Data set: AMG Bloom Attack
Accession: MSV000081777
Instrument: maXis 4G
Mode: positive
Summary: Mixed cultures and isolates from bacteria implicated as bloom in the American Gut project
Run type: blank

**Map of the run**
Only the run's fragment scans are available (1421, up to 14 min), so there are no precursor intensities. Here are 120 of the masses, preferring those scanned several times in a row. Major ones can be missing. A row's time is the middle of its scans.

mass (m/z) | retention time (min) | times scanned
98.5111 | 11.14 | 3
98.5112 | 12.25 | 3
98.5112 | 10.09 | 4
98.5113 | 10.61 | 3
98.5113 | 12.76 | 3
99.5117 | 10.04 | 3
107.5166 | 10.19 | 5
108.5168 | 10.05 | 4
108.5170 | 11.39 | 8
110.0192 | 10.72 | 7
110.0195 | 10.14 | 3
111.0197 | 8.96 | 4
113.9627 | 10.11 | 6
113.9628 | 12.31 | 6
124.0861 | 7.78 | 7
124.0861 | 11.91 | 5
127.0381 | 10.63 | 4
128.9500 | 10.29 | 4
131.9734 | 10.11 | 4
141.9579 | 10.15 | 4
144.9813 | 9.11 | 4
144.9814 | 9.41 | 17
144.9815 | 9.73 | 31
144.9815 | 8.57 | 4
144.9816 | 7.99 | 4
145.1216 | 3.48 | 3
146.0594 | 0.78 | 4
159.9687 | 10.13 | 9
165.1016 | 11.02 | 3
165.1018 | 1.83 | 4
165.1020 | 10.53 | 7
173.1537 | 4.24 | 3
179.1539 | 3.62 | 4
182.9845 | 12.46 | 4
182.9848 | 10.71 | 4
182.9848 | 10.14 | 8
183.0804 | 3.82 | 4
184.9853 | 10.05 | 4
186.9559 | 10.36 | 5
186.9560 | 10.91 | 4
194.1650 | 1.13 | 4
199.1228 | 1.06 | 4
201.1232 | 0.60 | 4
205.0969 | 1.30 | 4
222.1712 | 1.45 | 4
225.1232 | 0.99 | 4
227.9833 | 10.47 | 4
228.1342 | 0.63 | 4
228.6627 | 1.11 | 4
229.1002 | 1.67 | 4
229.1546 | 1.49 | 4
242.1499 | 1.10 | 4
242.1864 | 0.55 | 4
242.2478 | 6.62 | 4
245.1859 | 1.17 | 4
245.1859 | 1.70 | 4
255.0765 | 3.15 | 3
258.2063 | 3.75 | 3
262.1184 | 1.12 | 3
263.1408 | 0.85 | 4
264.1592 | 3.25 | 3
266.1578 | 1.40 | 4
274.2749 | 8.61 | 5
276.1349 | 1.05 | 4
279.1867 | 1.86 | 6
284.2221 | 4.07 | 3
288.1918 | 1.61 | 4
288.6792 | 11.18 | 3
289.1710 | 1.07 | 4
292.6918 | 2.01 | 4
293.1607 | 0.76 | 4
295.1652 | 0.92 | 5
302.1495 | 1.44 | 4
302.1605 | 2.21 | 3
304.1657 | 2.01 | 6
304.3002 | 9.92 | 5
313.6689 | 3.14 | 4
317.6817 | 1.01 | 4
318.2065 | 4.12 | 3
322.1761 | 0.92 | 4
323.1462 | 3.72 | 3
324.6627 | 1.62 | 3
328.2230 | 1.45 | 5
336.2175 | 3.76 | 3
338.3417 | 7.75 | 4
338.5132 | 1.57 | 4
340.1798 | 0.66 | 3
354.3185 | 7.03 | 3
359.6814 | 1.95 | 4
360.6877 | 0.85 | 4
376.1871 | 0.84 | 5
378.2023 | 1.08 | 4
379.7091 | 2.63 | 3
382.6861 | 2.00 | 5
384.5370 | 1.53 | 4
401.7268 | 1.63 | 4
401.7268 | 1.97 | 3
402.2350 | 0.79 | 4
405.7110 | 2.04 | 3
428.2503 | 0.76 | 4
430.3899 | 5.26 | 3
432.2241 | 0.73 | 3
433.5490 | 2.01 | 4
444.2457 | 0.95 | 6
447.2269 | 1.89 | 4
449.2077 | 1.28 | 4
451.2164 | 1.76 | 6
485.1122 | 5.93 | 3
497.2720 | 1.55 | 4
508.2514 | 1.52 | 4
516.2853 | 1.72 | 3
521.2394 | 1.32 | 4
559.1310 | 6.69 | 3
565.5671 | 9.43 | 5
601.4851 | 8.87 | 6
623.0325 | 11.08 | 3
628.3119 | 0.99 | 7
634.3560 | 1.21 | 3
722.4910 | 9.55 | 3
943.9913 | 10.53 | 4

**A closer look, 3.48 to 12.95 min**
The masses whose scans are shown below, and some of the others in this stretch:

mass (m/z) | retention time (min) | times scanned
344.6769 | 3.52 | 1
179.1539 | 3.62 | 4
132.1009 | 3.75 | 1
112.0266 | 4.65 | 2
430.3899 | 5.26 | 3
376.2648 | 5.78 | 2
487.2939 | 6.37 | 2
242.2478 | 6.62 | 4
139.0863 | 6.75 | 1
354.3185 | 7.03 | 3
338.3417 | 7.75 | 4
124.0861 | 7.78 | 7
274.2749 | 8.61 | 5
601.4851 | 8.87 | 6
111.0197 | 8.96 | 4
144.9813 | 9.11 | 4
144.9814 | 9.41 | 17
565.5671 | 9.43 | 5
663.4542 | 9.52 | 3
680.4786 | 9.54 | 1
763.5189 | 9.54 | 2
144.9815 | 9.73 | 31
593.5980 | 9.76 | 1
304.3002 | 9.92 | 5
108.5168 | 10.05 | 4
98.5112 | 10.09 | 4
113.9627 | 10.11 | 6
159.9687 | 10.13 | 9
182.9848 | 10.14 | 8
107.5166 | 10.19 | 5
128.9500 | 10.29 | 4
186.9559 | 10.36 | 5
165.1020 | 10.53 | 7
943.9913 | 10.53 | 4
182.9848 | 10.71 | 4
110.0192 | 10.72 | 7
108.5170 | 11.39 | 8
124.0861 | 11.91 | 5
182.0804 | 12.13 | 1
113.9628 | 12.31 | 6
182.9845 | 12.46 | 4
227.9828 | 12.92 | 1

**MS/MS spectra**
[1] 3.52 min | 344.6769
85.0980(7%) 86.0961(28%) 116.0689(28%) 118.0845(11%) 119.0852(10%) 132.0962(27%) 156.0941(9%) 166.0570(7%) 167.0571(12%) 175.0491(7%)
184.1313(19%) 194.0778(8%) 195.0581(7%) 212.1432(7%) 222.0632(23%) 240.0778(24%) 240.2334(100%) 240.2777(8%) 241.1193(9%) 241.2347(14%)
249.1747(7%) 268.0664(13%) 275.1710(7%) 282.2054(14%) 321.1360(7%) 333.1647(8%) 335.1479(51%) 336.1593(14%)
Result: Fragments with one fitting formula: 119.0852 C9H11+, 118.0845 C5H12NO2+, 116.0689 C5H10NO2+, 86.0961 C5H12N+. Commonly read as 86.0961 (leucine or isoleucine immonium), though other structures fit.

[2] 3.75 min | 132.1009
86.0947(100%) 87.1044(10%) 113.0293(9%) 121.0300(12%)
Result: Ion C6H14NO2+, likely [M+H]+ of C6H13NO2; structure open.
Peak formulas, by exact mass:
- 86.0947 C5H12N+

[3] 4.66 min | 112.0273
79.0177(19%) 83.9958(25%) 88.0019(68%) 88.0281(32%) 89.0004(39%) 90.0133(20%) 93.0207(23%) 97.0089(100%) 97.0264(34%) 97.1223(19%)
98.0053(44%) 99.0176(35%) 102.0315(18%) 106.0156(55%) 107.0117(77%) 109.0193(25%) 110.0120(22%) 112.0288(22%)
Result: Neutral losses: C2H4 to 83.9958.

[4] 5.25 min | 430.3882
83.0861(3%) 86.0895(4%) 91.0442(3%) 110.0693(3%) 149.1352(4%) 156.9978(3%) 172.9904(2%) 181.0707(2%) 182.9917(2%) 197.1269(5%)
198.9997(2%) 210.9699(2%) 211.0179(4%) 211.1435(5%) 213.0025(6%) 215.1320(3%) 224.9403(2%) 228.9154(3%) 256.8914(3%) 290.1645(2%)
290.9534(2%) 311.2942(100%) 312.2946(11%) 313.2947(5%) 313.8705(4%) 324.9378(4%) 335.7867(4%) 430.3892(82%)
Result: Best ion formula, uncertain: C25H52NO4+.
Peak formulas, by exact mass:
- 311.2942 C20H39O2+
- 430.3892 C25H52NO4+ precursor

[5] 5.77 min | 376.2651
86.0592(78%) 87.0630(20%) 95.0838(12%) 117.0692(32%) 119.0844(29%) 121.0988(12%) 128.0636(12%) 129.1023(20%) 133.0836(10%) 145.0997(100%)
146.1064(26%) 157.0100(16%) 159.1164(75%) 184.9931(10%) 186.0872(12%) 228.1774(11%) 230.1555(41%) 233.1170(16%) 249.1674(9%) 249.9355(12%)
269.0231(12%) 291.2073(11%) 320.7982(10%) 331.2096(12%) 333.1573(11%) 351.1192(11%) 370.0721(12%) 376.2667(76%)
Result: Fragments with one fitting formula: 159.1164 C12H15+, 86.0592 C4H8NO+.

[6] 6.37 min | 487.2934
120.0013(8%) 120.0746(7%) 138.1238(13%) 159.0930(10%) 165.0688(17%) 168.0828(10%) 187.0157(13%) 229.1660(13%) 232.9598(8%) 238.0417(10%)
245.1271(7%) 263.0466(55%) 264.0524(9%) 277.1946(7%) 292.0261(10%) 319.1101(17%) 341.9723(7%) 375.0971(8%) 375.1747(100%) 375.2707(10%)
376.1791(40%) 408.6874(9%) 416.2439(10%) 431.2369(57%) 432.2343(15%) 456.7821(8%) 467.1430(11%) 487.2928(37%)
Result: Best ion formula, uncertain: C29H44O4P+. A better scan would help confirm this.

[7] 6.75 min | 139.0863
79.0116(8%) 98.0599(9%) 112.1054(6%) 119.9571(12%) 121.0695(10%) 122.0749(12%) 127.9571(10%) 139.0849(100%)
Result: Best ion formula, uncertain: C7H11N2O+. A better scan would help confirm this.

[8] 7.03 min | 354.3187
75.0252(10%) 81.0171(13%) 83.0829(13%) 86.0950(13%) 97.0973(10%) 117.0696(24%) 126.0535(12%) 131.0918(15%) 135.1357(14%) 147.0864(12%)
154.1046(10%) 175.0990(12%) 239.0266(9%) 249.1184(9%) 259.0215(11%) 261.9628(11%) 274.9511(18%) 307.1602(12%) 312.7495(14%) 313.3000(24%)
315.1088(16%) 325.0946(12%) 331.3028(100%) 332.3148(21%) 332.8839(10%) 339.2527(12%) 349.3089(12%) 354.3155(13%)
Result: Fragments with one fitting formula: 117.0696 C9H9+, 86.0950 C5H12N+.

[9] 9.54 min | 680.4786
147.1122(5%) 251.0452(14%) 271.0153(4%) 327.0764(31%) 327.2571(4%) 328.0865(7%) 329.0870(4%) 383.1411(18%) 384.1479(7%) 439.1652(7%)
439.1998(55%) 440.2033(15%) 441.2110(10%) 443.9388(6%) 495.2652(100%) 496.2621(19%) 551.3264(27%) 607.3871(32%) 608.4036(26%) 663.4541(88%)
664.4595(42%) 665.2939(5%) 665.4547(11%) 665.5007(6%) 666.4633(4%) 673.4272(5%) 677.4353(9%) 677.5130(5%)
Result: Likely Tris(2,4-di-tert-butylphenyl)phosphate, CC(C)(C)c1ccc(OP(=O)(Oc2ccc(C(C)(C)C)cc2C(C)(C)C)Oc2ccc(C(C)(C)C)cc2C(C)(C)C)c(C(C)(C)C)c1 (C42H63O4P, [M+NH4]+). Likely class: Organic phosphoric acids and derivatives.
Peak formulas, by exact mass:
- 383.1411 C22H24O4P+
- 439.1998 C26H32O4P+
- 495.2652 C30H40O4P+
- 496.2621 C29H39NO4P+
- 551.3264 C34H48O4P+
- 607.3871 C38H56O4P+
- 663.4541 C42H64O4P+
- 666.4633 C41H65NO4P+
Ranked candidates for C42H63O4P [M+NH4]+:
- Tris(2,4-di-tert-butylphenyl)phosphate, CC(C)(C)c1ccc(OP(=O)(Oc2ccc(C(C)(C)C)cc2C(C)(C)C)Oc2ccc(C(C)(C)C)cc2C(C)(C)C)c(C(C)(C)C)c1 (79%)
- not listed (21%)

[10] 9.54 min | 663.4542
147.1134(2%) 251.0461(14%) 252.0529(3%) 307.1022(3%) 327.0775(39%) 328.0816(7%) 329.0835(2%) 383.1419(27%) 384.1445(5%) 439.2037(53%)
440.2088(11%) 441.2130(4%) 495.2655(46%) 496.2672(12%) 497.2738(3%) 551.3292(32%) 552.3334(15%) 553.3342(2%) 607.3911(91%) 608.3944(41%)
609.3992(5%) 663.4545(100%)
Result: Elutes with scan 9, and the two masses fit one molecule, C42H63O4P, as [M+NH4]+ there and [M+H]+ here. [M+H]+ of Tris(2,4-di-tert-butylphenyl)phosphate (C42H63O4P); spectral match. CC(C)(C)c1ccc(OP(=O)(Oc2ccc(C(C)(C)C)cc2C(C)(C)C)Oc2ccc(C(C)(C)C)cc2C(C)(C)C)c(C(C)(C)C)c1 Stereochemistry is not determined. Compound class: Organic acids and derivatives / Organic phosphoric acids and derivatives.
Peak formulas, by exact mass:
- 383.1419 C22H24O4P+
- 439.2037 C26H32O4P+
- 495.2655 C30H40O4P+
- 497.2738 C30H42O4P+
- 551.3292 C34H48O4P+
- 607.3911 C38H56O4P+

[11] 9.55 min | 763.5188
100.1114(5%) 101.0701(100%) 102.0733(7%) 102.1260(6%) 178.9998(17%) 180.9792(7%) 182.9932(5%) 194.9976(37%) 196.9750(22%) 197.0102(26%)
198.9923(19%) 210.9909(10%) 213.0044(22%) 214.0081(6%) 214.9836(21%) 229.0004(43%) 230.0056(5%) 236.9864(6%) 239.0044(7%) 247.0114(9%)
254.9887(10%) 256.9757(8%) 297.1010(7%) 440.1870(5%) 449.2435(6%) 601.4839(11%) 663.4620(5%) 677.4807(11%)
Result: Fragments with one fitting formula: 102.1260 C6H16N+, 101.0701 C4H9N2O+, 100.1114 C6H14N+.

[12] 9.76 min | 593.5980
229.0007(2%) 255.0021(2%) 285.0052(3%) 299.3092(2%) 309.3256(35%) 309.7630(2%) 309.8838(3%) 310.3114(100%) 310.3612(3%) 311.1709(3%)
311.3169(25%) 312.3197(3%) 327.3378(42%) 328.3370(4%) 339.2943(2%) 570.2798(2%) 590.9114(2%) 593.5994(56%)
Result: [M+H]+ of C38H76N2O2; probably CCCCCCCCCCCCCCCCCC(=O)NCCNC(=O)CCCCCCCCCCCCCCCCC or a near isomer.
Peak formulas, by exact mass:
- 309.3256 C20H41N2+
- 310.3114 C20H40NO+
- 327.3378 C20H43N2O+
- 593.5994 C38H77N2O2+ precursor

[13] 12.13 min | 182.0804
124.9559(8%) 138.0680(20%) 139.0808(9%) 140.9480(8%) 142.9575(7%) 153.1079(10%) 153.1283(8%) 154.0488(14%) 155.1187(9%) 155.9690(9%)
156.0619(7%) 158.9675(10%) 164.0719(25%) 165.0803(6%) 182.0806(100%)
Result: Best ion formula, uncertain: C9H12NO3+. A better scan would help confirm this.

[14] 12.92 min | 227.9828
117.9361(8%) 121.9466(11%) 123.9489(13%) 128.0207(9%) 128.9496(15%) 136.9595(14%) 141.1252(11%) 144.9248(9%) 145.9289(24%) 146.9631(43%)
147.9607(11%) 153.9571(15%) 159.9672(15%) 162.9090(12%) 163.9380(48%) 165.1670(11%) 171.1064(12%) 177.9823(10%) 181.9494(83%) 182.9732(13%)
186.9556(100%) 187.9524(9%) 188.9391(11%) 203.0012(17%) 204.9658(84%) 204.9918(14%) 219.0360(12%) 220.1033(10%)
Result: Likely inorganic or metal-containing ion. A better scan would help confirm this.

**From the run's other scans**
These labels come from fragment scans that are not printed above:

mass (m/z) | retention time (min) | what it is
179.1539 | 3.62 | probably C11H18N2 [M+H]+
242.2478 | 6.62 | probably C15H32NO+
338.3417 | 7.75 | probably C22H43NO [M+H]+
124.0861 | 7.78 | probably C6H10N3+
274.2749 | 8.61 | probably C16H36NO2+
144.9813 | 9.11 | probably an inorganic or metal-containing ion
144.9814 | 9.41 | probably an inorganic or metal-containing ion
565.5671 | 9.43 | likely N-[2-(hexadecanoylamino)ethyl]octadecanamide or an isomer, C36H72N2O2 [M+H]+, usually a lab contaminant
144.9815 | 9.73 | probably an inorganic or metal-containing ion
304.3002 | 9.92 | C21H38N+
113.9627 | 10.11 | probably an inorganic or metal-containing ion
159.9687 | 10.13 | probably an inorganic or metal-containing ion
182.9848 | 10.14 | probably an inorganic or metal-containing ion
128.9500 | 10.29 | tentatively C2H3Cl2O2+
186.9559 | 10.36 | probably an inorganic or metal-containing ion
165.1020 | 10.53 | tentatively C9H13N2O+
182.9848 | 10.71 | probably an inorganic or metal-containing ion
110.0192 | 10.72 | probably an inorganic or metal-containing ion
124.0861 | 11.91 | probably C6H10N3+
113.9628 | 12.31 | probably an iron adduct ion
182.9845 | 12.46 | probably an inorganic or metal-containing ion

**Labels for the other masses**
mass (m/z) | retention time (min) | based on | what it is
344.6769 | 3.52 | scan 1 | unlabelled
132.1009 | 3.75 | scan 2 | probably C6H13NO2 [M+H]+
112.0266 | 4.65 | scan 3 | unlabelled
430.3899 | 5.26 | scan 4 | tentatively C25H52NO4+
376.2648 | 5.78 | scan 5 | unlabelled
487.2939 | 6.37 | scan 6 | tentatively C29H44O4P+
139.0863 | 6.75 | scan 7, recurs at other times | tentatively C7H11N2O+ (perhaps background, or a peak's tail)
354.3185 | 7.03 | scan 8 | unlabelled
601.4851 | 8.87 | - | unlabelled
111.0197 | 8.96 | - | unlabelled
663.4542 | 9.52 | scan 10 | putatively Tris(2,4-di-tert-butylphenyl)phosphate, C42H63O4P [M+H]+, usually a lab contaminant
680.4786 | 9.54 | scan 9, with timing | probably [M+NH4]+ of the molecule that gives 663.4542 (putatively Tris(2,4-di-tert-butylphenyl)phosphate), usually a lab contaminant
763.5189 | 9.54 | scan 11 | unlabelled
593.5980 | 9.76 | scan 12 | likely CCCCCCCCCCCCCCCCCC(=O)NCCNC(=O)CCCCCCCCCCCCCCCCC or an isomer, C38H76N2O2 [M+H]+, usually a lab contaminant
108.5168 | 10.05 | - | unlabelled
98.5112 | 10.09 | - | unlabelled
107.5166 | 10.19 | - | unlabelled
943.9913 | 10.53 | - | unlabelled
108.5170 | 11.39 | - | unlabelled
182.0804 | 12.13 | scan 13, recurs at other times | tentatively C9H12NO3+ (perhaps background, or a peak's tail)
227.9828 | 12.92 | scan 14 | probably an inorganic or metal-containing ion

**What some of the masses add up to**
- At 9.52 min, 2 masses probably come from one molecule, putatively Tris(2,4-di-tert-butylphenyl)phosphate (C42H63O4P), usually a lab contaminant: 663.4542 [M+H]+ and 680.4786 [M+NH4]+.